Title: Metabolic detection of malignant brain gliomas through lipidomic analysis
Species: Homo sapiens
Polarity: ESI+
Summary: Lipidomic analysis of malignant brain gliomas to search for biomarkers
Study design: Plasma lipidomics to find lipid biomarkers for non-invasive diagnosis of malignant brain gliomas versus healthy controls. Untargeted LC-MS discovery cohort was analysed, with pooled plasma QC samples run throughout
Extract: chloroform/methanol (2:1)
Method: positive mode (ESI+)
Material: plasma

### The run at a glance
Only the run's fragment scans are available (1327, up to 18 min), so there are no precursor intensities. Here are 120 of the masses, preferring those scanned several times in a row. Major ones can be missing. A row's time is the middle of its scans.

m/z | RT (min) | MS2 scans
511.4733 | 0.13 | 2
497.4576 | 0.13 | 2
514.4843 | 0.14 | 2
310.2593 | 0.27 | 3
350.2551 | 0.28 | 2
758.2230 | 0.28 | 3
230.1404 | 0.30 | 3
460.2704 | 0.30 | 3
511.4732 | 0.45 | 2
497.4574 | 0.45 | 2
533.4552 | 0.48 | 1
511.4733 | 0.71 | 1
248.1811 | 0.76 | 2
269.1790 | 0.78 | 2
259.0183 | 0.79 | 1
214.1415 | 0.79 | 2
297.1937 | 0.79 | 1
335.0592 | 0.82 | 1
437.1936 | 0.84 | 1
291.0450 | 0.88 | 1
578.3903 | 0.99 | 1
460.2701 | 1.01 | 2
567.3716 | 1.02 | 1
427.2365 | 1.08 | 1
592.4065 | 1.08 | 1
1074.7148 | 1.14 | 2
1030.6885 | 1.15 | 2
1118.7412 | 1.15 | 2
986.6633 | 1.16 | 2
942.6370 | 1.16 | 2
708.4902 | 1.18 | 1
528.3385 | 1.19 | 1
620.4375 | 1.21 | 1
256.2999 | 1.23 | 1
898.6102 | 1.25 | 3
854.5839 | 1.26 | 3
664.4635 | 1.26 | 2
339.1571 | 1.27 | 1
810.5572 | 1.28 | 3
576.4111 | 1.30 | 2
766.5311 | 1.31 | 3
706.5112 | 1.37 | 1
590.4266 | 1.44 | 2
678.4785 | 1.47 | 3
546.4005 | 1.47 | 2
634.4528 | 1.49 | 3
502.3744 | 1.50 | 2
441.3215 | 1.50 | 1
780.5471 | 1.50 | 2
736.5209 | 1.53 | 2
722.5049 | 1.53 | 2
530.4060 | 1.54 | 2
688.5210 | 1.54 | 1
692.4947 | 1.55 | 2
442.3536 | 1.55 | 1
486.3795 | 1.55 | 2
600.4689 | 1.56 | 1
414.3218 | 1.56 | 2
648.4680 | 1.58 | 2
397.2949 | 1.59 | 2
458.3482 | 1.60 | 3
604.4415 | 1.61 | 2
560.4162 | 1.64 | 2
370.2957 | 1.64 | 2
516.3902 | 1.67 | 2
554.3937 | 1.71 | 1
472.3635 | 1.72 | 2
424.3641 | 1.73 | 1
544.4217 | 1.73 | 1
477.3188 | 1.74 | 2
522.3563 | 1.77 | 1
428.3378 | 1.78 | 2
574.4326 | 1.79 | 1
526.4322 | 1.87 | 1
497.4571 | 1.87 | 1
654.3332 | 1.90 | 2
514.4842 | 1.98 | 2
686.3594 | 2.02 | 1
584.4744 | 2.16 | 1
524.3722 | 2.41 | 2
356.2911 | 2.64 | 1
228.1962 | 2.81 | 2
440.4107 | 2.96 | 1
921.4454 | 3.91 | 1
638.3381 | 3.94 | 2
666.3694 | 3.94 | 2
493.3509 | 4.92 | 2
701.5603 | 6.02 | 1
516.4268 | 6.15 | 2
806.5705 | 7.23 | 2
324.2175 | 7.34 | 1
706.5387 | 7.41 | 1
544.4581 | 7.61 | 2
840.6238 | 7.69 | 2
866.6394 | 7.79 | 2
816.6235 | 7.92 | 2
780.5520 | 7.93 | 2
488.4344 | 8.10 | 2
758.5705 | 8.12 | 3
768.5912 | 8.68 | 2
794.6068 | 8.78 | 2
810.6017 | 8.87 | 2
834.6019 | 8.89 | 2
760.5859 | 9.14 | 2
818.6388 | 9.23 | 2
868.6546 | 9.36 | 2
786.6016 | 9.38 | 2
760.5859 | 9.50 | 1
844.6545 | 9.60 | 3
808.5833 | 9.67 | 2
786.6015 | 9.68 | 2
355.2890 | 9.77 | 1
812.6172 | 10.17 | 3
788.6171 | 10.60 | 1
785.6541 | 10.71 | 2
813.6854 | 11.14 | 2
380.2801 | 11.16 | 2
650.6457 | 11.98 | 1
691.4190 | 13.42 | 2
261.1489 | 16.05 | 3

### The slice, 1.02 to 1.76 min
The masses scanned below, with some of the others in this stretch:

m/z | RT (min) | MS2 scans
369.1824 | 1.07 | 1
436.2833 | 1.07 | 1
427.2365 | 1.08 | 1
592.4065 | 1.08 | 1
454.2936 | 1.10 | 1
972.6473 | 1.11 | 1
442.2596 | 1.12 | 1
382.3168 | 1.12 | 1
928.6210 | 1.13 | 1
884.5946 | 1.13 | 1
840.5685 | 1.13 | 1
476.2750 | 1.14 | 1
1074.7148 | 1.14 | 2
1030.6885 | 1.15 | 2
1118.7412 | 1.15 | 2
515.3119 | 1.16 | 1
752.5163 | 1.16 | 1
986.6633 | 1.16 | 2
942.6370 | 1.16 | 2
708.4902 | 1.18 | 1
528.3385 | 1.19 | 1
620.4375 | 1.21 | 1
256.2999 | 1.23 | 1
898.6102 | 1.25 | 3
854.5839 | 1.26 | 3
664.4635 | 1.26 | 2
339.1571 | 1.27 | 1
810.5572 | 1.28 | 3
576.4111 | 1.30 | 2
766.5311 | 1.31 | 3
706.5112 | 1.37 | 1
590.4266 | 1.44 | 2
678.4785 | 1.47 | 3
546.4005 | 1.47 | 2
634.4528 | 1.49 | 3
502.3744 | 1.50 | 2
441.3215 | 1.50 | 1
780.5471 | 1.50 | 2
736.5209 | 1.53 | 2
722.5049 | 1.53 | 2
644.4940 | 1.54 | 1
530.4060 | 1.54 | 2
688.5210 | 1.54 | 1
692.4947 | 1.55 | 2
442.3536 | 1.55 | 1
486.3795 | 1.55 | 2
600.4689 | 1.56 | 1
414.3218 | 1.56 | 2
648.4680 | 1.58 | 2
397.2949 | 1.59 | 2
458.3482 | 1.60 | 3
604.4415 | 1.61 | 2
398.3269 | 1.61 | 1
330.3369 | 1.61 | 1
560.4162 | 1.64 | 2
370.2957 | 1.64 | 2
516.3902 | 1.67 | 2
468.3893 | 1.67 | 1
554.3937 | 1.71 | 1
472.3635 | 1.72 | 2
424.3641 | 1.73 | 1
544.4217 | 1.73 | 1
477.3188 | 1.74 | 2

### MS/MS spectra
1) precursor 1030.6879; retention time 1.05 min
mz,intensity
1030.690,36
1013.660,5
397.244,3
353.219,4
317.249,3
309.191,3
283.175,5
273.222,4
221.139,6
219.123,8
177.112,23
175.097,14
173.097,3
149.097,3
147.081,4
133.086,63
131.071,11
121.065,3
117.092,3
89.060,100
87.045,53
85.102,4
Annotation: Likely CCCCCCCCCc1ccc(OCCOCCOCCOCCOCCOCCOCCOCCOCCOCCOCCOCCOCCOCCOCCOCCOCCOCCO)cc1 (C51H96O19, [M+NH4]+). Confidence 0.71.
Ranked candidates for C51H96O19 [M+NH4]+: 0.71 CCCCCCCCCc1ccc(OCCOCCOCCOCCOCCOCCOCCOCCOCCOCCOCCOCCOCCOCCOCCOCCOCCOCCO)cc1; 0.29 something else
Assigned peaks: m/z 1030.690 C51H100NO19+ precursor; m/z 353.219 C16H33O8+ (piece *CCOCCOCCOCCOCCOCCOCCOCCO); m/z 221.139 C10H21O5+ (piece *CCOCCOCCOCCOCCO); m/z 219.123 C10H19O5+; m/z 177.112 C8H17O4+ (piece *CCOCCOCCOCCO); m/z 175.097 C8H15O4+; m/z 147.081 C10H11O+; m/z 133.086 C6H13O3+ (piece *CCOCCOCCO); m/z 131.071 C6H11O3+; m/z 89.060 C4H9O2+ (piece *CCOCCO); m/z 87.045 C4H7O2+; m/z 85.102 C6H13+ (piece *CCCCCC)

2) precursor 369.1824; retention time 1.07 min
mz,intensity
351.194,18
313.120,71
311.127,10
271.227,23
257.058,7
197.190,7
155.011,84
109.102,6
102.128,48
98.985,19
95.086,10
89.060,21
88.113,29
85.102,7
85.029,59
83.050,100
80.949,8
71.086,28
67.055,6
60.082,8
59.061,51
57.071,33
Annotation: Neutral losses: C4H8 to 313.120. By mass alone: 109.102 C8H13+, 102.128 C6H16N+, 95.086 C7H11+, 89.060 C4H9O2+, 88.113 C5H14N+, 85.102 C6H13+, 85.029 C4H5O2+, 83.050 C5H7O+, 67.055 C5H7+.

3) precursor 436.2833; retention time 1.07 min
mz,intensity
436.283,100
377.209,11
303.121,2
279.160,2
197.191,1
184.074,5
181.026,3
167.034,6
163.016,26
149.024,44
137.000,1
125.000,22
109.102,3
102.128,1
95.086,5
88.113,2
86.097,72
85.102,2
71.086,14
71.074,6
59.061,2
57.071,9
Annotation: Tentative composition C21H43NO6P+. Another ion of the same compound would help confirm this. Confidence 0.76.
Assigned peaks: m/z 436.283 C21H43NO6P+ precursor; m/z 377.209 C18H34O6P+; m/z 184.074 C5H15NO4P+; m/z 181.026 C5H10O5P+; m/z 163.016 C5H8O4P+; m/z 149.024 C8H5O3+; m/z 125.000 C2H6O4P+; m/z 109.102 C8H13+; m/z 95.086 C7H11+; m/z 86.097 C5H12N+; m/z 71.086 C5H11+; m/z 57.071 C4H9+

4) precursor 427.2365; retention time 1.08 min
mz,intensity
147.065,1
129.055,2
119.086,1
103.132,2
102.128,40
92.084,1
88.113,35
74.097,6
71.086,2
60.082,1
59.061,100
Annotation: By mass alone: 102.128 C6H16N+, 88.113 C5H14N+, 74.097 C4H12N+.

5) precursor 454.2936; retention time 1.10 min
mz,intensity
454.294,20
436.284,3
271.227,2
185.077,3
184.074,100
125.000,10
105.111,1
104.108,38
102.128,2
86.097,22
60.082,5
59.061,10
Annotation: Fragments are those of a lysophosphatidylcholine. Mass fits LPC 13:0, C21H44NO7P, as [M+H]+. The spectrum gives chain length, not branching or attachment site.
Assigned peaks: m/z 454.294 C21H45NO7P+ precursor; m/z 184.074 C5H15NO4P+; m/z 125.000 C2H6O4P+; m/z 104.108 C5H14NO+; m/z 86.097 C5H12N+; m/z 60.082 C3H10N+

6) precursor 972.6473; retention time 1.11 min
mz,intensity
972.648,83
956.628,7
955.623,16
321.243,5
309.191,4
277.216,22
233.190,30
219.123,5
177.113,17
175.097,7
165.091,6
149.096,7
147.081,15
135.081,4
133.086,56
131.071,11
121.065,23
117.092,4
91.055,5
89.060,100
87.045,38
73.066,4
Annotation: C48H94NO18+; most likely C48H90O18 as [M+NH4]+. No structure assigned. Confidence 0.71.
Ranked candidates for C48H90O18 [M+NH4]+: 0.41 CC(C)(C)CC(C)(C)c1ccc(OCCOCCOCCOCCOCCOCCOCCOCCOCCOCCOCCOCCOCCOCCOCCOCCOCCO)cc1; 0.09 CCCCCCCCc1ccc(OCCOCCOCCOCCOCCOCCOCCOCCOCCOCCOCCOCCOCCOCCOCCOCCOCCO)cc1; 0.50 something else
Assigned peaks: m/z 972.648 C48H94NO18+ precursor; m/z 955.623 C48H91O18+; m/z 277.216 C18H29O2+; m/z 233.190 C16H25O+; m/z 219.123 C10H19O5+; m/z 177.113 C8H17O4+; m/z 175.097 C8H15O4+; m/z 165.091 C10H13O2+; m/z 149.096 C10H13O+; m/z 147.081 C10H11O+; m/z 135.081 C9H11O+; m/z 133.086 C6H13O3+; m/z 131.071 C6H11O3+; m/z 121.065 C8H9O+; m/z 117.092 C6H13O2+; m/z 91.055 C7H7+; m/z 89.060 C4H9O2+; m/z 87.045 C4H7O2+; m/z 73.066 C4H9O+

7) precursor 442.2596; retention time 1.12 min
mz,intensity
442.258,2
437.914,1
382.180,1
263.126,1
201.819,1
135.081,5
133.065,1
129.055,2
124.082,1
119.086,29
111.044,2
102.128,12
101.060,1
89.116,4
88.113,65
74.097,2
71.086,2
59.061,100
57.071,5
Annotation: By mass alone: 119.086 C9H11+, 102.128 C6H16N+, 88.113 C5H14N+.

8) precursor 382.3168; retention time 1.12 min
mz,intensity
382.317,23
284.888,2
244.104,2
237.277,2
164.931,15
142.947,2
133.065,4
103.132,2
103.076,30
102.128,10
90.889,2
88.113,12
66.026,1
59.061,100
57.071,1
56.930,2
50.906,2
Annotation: By mass alone: 103.076 C5H11O2+, 102.128 C6H16N+, 88.113 C5H14N+.

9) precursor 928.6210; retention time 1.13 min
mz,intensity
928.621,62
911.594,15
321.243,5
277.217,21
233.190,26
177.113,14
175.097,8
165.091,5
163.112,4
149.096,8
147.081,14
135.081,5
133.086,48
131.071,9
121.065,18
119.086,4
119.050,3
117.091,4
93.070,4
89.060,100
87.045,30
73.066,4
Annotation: Tentatively CC(C)(C)CC(C)(C)c1ccc(OCCOCCOCCOCCOCCOCCOCCOCCOCCOCCOCCOCCOCCOCCOCCOCCO)cc1 or a related isomer (C46H86O17, [M+NH4]+). Confidence 0.51.
Ranked candidates for C46H86O17 [M+NH4]+: 0.32 CC(C)(C)CC(C)(C)c1ccc(OCCOCCOCCOCCOCCOCCOCCOCCOCCOCCOCCOCCOCCOCCOCCOCCO)cc1; 0.14 CCCCCCCCc1ccc(OCCOCCOCCOCCOCCOCCOCCOCCOCCOCCOCCOCCOCCOCCOCCOCCO)cc1; 0.54 something else
Assigned peaks: m/z 928.621 C46H90NO17+ precursor; m/z 277.217 C18H29O2+; m/z 233.190 C16H25O+; m/z 177.113 C8H17O4+; m/z 175.097 C8H15O4+; m/z 165.091 C10H13O2+; m/z 149.096 C10H13O+; m/z 147.081 C10H11O+; m/z 135.081 C9H11O+; m/z 133.086 C6H13O3+; m/z 131.071 C6H11O3+; m/z 121.065 C8H9O+; m/z 117.091 C6H13O2+; m/z 89.060 C4H9O2+; m/z 87.045 C4H7O2+

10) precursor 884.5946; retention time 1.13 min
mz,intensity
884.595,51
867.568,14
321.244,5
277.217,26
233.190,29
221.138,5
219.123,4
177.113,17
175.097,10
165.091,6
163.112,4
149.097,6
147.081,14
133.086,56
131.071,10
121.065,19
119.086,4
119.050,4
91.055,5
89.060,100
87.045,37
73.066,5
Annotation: Tentatively CC(C)(C)CC(C)(C)c1ccc(OCCOCCOCCOCCOCCOCCOCCOCCOCCOCCOCCOCCOCCOCCOCCO)cc1 (C44H82O16, [M+NH4]+). Confidence 0.56.
Ranked candidates for C44H82O16 [M+NH4]+: 0.56 CC(C)(C)CC(C)(C)c1ccc(OCCOCCOCCOCCOCCOCCOCCOCCOCCOCCOCCOCCOCCOCCOCCO)cc1; 0.44 something else
Assigned peaks: m/z 884.595 C44H86NO16+ precursor; m/z 321.244 C20H33O3+; m/z 277.217 C18H29O2+; m/z 233.190 C16H25O+; m/z 221.138 C10H21O5+; m/z 177.113 C8H17O4+; m/z 175.097 C8H15O4+; m/z 165.091 C10H13O2+; m/z 149.097 C10H13O+; m/z 147.081 C10H11O+; m/z 133.086 C6H13O3+; m/z 131.071 C6H11O3+; m/z 121.065 C8H9O+; m/z 91.055 C7H7+; m/z 89.060 C4H9O2+; m/z 87.045 C4H7O2+; m/z 73.066 C4H9O+

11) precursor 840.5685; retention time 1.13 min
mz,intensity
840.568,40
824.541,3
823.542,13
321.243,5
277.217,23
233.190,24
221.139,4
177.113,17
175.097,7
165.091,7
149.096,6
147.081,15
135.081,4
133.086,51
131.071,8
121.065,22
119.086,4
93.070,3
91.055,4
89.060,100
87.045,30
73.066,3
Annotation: C42H82NO15+; most likely C42H78O15 as [M+NH4]+. No structure assigned. Confidence 0.73.
Assigned peaks: m/z 840.568 C42H82NO15+ precursor; m/z 321.243 C20H33O3+; m/z 277.217 C18H29O2+; m/z 233.190 C16H25O+; m/z 177.113 C8H17O4+; m/z 175.097 C8H15O4+; m/z 165.091 C10H13O2+; m/z 149.096 C10H13O+; m/z 147.081 C10H11O+; m/z 135.081 C9H11O+; m/z 133.086 C6H13O3+; m/z 131.071 C6H11O3+; m/z 121.065 C8H9O+; m/z 119.086 C9H11+; m/z 91.055 C7H7+; m/z 89.060 C4H9O2+; m/z 87.045 C4H7O2+

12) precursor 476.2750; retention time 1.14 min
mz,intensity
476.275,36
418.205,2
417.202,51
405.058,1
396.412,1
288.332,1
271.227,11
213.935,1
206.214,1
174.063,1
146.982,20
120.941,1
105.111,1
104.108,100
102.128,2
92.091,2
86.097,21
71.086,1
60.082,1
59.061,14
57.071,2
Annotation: Elutes with scan 5, and the two masses fit one molecule, C21H44NO7P, as [M+H]+ there and [M+Na]+ here. Tentatively the lipid LPC 13:0 (C21H44NO7P, [M+Na]+). Confidence 0.67.
Assigned peaks: m/z 476.275 C21H44NNaO7P+ precursor; m/z 417.202 C18H35NaO7P+; m/z 271.227 C16H31O3+; m/z 146.982 C2H5NaO4P+; m/z 104.108 C5H14NO+; m/z 86.097 C5H12N+

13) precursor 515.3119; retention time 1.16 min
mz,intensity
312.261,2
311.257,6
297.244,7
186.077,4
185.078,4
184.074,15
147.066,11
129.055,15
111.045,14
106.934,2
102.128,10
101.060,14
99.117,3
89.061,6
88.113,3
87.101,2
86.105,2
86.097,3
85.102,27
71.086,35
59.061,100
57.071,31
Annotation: By mass alone: 147.066 C6H11O4+, 129.055 C6H9O3+, 111.045 C6H7O2+, 102.128 C6H16N+, 101.060 C5H9O2+, 89.061 C4H9O2+, 85.102 C6H13+.

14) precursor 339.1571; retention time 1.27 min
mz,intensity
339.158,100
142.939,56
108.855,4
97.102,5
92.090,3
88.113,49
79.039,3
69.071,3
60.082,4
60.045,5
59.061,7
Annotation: By mass alone: 97.102 C7H13+, 88.113 C5H14N+.

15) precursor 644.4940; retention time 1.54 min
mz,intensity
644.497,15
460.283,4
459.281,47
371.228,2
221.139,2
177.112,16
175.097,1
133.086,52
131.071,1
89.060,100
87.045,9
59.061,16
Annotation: C32H70NO11+; most likely C32H66O11 as [M+NH4]+. No structure assigned. Confidence 0.90.
Ranked candidates for C32H66O11 [M+NH4]+: 0.37 CCCCCCCCCCCCOCCOCCOCCOCCOCCOCCOCCOCCOCCOCCO; 0.06 CC(C)CC(C)CC(CC(C)C)OCCOCCOCCOCCOCCOCCOCCOCCOCCOCCO; 0.04 CCCCCCCCCCC(C)OCCOCCOCCOCCOCCOCCOCCOCCOCCOCCO (in silico); 0.53 something else
Assigned peaks: m/z 644.497 C32H70NO11+ precursor; m/z 459.281 C20H43O11+; m/z 177.112 C8H17O4+; m/z 133.086 C6H13O3+; m/z 89.060 C4H9O2+; m/z 87.045 C4H7O2+

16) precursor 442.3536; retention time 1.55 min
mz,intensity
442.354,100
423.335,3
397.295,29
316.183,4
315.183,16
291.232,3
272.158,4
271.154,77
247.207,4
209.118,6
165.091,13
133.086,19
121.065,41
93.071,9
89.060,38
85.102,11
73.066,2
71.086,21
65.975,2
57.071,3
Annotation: Composition C25H48NO5+; not identified further. Confidence 0.96.
Assigned peaks: m/z 442.354 C25H48NO5+ precursor; m/z 271.154 C14H23O5+; m/z 209.118 C12H17O3+; m/z 165.091 C10H13O2+; m/z 121.065 C8H9O+; m/z 93.071 C7H9+; m/z 85.102 C6H13+; m/z 71.086 C5H11+

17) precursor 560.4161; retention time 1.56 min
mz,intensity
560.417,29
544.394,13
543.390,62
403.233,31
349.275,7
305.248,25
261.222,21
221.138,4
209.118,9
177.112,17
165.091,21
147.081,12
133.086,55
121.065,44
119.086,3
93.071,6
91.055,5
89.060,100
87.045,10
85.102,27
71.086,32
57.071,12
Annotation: C30H58NO8+; most likely C30H54O8 as [M+NH4]+. No structure assigned. Confidence 0.97.
Assigned peaks: m/z 560.417 C30H58NO8+ precursor; m/z 543.390 C30H55O8+; m/z 403.233 C20H35O8+; m/z 305.248 C20H33O2+; m/z 261.222 C18H29O+; m/z 209.118 C12H17O3+; m/z 165.091 C10H13O2+; m/z 147.081 C10H11O+; m/z 121.065 C8H9O+; m/z 93.071 C7H9+; m/z 91.055 C7H7+; m/z 87.045 C4H7O2+; m/z 85.102 C6H13+; m/z 71.086 C5H11+; m/z 57.071 C4H9+

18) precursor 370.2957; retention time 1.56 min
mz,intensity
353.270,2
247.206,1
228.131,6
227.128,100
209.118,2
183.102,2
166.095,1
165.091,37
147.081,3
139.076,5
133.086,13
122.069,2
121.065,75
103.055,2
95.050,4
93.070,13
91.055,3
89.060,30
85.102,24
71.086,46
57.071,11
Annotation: C21H40NO4+; most likely C21H36O4 as [M+NH4]+. No structure assigned. Confidence 0.97. Likely class: Phenol ethers.
Ranked candidates for C21H36O4 [M+NH4]+: 0.29 CCCCCCC(C)(C)c1ccc(OCCOCCOCCO)cc1; 0.71 something else
Assigned peaks: m/z 227.128 C12H19O4+; m/z 165.091 C10H13O2+; m/z 139.076 C8H11O2+; m/z 121.065 C8H9O+; m/z 93.070 C7H9+; m/z 85.102 C6H13+; m/z 71.086 C5H11+; m/z 57.071 C4H9+

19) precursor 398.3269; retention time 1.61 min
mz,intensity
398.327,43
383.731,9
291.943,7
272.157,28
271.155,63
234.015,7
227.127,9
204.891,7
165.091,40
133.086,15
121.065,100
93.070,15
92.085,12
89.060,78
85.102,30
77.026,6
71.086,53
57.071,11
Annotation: C23H44NO4+; most likely C23H40O4 as [M+NH4]+. No structure assigned. Confidence 0.85.
Assigned peaks: m/z 398.327 C23H44NO4+ precursor; m/z 165.091 C10H13O2+; m/z 121.065 C8H9O+; m/z 93.070 C7H9+; m/z 85.102 C6H13+; m/z 71.086 C5H11+; m/z 57.071 C4H9+

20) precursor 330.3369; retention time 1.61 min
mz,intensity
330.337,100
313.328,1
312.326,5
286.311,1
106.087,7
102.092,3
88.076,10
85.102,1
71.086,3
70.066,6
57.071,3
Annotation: Composition C20H44NO2+; not identified further. Confidence 1.00.
Assigned peaks: m/z 330.337 C20H44NO2+ precursor; m/z 286.311 C18H40NO+; m/z 85.102 C6H13+; m/z 71.086 C5H11+; m/z 57.071 C4H9+

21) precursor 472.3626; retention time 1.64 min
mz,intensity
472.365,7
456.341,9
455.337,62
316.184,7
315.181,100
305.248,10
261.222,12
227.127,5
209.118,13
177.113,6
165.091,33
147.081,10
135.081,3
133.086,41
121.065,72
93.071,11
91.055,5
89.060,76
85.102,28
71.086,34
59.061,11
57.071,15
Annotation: C26H50NO6+; most likely C26H46O6 as [M+NH4]+. No structure assigned. Confidence 0.99. Likely class: Benzene and substituted derivatives.
Ranked candidates for C26H46O6 [M+NH4]+: 0.07 CCCCCCCC(C)(C)c1ccc(OCCOCCOCCOCCOCCO)cc1 (in silico); 0.06 CCCCCCCCCCc1ccc(OCCOCCOCCOCCOCCO)cc1 (in silico); 0.87 something else
Assigned peaks: m/z 472.365 C26H50NO6+ precursor; m/z 455.337 C26H47O6+; m/z 315.181 C16H27O6+; m/z 209.118 C12H17O3+; m/z 165.091 C10H13O2+; m/z 147.081 C10H11O+; m/z 121.065 C8H9O+; m/z 93.071 C7H9+; m/z 91.055 C7H7+; m/z 85.102 C6H13+; m/z 71.086 C5H11+; m/z 57.071 C4H9+

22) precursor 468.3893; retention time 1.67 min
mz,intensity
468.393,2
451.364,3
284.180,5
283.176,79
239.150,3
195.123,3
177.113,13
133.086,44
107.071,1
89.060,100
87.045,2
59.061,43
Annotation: C24H54NO7+; most likely C24H50O7 as [M+NH4]+. No structure assigned. Confidence 0.98.
Ranked candidates for C24H50O7 [M+NH4]+: 0.18 Hexaethylene glycol monododecyl ether, CCCCCCCCCCCCOCCOCCOCCOCCOCCOCCO; 0.05 CCCCCCCCCCC(C)OCCOCCOCCOCCOCCOCCO (in silico); 0.04 CC(C)CC(C)CC(CC(C)C)OCCOCCOCCOCCOCCOCCO; 0.73 something else
Assigned peaks: m/z 468.393 C24H54NO7+ precursor; m/z 283.176 C12H27O7+

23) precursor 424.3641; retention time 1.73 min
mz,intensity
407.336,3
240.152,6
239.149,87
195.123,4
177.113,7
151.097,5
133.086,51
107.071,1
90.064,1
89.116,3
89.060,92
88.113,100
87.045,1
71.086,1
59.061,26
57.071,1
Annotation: Composition C22H50NO6+; not identified further. Confidence 0.98. Likely class: Organooxygen compounds.
Assigned peaks: m/z 239.149 C10H23O6+; m/z 195.123 C8H19O5+; m/z 151.097 C6H15O4+

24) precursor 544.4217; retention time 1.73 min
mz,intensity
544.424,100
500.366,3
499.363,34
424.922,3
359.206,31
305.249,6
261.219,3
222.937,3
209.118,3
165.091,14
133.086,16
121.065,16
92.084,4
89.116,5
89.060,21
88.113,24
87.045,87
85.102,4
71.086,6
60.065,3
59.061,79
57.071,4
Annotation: Composition C30H58NO7+; not identified further. Confidence 0.94.
Assigned peaks: m/z 544.424 C30H58NO7+ precursor; m/z 165.091 C10H13O2+; m/z 121.065 C8H9O+; m/z 87.045 C4H7O2+; m/z 85.102 C6H13+; m/z 71.086 C5H11+; m/z 57.071 C4H9+

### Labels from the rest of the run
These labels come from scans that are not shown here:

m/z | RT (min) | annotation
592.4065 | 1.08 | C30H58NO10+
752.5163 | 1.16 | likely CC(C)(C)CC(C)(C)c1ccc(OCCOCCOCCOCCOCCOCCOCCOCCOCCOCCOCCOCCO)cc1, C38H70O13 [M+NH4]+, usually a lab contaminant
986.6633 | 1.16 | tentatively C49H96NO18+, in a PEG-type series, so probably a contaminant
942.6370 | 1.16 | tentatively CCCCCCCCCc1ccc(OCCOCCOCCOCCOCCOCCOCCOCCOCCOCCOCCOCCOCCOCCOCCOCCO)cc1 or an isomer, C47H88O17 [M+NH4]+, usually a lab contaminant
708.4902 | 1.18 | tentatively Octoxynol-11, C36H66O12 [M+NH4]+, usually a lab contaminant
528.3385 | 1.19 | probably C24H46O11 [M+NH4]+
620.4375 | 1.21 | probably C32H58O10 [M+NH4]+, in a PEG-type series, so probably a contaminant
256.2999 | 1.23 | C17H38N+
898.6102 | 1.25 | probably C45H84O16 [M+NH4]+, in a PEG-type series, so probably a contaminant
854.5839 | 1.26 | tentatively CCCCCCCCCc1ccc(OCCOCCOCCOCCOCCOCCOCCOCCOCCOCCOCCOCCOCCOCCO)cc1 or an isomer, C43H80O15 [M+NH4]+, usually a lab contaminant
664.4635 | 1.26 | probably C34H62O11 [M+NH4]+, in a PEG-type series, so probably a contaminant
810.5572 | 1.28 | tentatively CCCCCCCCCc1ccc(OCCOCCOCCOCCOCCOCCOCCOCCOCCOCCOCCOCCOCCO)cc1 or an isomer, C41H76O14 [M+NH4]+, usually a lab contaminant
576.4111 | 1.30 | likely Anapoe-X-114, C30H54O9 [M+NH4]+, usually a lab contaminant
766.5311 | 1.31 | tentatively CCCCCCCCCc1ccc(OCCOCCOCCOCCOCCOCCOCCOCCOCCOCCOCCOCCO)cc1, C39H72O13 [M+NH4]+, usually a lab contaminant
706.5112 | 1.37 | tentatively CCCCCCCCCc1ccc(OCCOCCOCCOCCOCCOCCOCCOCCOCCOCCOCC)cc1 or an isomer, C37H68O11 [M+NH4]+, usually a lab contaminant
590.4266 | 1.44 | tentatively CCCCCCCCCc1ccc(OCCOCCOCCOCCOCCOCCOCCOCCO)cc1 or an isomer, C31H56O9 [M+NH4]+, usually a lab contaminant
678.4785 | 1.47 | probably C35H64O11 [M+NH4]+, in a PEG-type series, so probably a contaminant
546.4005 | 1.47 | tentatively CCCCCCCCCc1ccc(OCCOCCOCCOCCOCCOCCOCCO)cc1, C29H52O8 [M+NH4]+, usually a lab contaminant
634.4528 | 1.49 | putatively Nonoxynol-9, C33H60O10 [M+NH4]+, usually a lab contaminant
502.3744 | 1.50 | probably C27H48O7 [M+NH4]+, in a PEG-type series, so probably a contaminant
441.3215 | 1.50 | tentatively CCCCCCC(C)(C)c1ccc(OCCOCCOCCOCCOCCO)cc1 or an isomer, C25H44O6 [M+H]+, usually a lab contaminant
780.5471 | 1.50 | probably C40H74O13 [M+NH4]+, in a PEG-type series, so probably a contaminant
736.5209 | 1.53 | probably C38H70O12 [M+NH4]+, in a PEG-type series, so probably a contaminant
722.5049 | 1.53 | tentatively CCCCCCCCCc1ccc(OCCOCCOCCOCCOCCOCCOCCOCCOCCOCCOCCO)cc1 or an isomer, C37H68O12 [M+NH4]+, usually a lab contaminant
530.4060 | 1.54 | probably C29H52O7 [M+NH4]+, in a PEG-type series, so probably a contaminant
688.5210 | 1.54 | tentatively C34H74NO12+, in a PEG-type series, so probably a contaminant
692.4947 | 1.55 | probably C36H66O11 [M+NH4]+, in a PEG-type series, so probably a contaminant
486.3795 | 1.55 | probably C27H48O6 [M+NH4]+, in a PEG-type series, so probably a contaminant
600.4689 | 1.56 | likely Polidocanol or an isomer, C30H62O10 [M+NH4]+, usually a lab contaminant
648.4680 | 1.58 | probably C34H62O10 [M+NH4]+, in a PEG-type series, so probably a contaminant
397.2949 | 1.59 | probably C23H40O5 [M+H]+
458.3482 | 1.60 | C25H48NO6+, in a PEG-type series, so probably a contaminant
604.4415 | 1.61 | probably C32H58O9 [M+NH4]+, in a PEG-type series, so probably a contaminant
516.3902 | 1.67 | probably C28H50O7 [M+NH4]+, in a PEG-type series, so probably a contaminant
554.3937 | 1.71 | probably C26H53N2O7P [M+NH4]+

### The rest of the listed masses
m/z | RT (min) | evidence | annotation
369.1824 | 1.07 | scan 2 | no label
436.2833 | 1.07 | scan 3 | tentatively C21H43NO6P+
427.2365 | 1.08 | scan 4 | no label
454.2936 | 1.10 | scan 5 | LPC 13:0, C21H44NO7P [M+H]+
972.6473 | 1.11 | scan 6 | probably C48H90O18 [M+NH4]+, in a PEG-type series, so probably a contaminant
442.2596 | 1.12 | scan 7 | no label
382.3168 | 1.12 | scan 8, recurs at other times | no label (perhaps background, or a peak's tail)
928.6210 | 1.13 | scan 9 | tentatively CC(C)(C)CC(C)(C)c1ccc(OCCOCCOCCOCCOCCOCCOCCOCCOCCOCCOCCOCCOCCOCCOCCOCCO)cc1 or an isomer, C46H86O17 [M+NH4]+, usually a lab contaminant
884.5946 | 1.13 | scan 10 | tentatively CC(C)(C)CC(C)(C)c1ccc(OCCOCCOCCOCCOCCOCCOCCOCCOCCOCCOCCOCCOCCOCCOCCO)cc1, C44H82O16 [M+NH4]+, usually a lab contaminant
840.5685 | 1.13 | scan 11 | probably C42H78O15 [M+NH4]+, in a PEG-type series, so probably a contaminant
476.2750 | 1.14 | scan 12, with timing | probably [M+Na]+ of the molecule that gives 454.2936 (LPC 13:0)
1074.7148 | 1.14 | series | likely a PEG-type polymer or detergent, one of a series 44.026 Da apart in neutral mass
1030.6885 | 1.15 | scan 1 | likely CCCCCCCCCc1ccc(OCCOCCOCCOCCOCCOCCOCCOCCOCCOCCOCCOCCOCCOCCOCCOCCOCCOCCO)cc1, C51H96O19 [M+NH4]+, usually a lab contaminant
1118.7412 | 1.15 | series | likely a PEG-type polymer or detergent, one of a series 44.026 Da apart in neutral mass
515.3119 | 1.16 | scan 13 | no label
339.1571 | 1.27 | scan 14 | no label
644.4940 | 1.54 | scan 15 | probably C32H66O11 [M+NH4]+, in a PEG-type series, so probably a contaminant
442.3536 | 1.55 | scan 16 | C25H48NO5+, in a PEG-type series, so probably a contaminant
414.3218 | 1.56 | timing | probably [M+NH4]+ of the molecule that gives 397.2949 (C23H40O5)
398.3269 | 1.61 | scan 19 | probably C23H40O4 [M+NH4]+, in a PEG-type series, so probably a contaminant
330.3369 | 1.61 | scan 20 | C20H44NO2+
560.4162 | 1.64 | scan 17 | probably C30H54O8 [M+NH4]+, in a PEG-type series, so probably a contaminant
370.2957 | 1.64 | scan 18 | probably C21H36O4 [M+NH4]+, in a PEG-type series, so probably a contaminant
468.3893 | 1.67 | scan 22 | probably C24H50O7 [M+NH4]+, in a PEG-type series, so probably a contaminant
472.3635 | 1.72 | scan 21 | probably C26H46O6 [M+NH4]+, in a PEG-type series, so probably a contaminant
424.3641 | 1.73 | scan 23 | C22H50NO6+, in a PEG-type series, so probably a contaminant
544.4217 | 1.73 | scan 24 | C30H58NO7+
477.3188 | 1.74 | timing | probably [M+Na]+ of the molecule that gives 472.3635 (C26H46O6), in a PEG-type series, so probably a contaminant

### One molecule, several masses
- At 1.10 min, 2 masses probably come from one molecule, LPC 13:0 (C21H44NO7P): 454.2936 [M+H]+ and 476.2750 [M+Na]+.
- At 1.59 min, 2 masses probably come from one molecule, C23H40O5: 397.2949 [M+H]+ and 414.3218 [M+NH4]+.
- At 1.72 min, 2 masses probably come from one molecule, C26H46O6, in a PEG-type series, so probably a contaminant: 472.3635 [M+NH4]+ and 477.3188 [M+Na]+.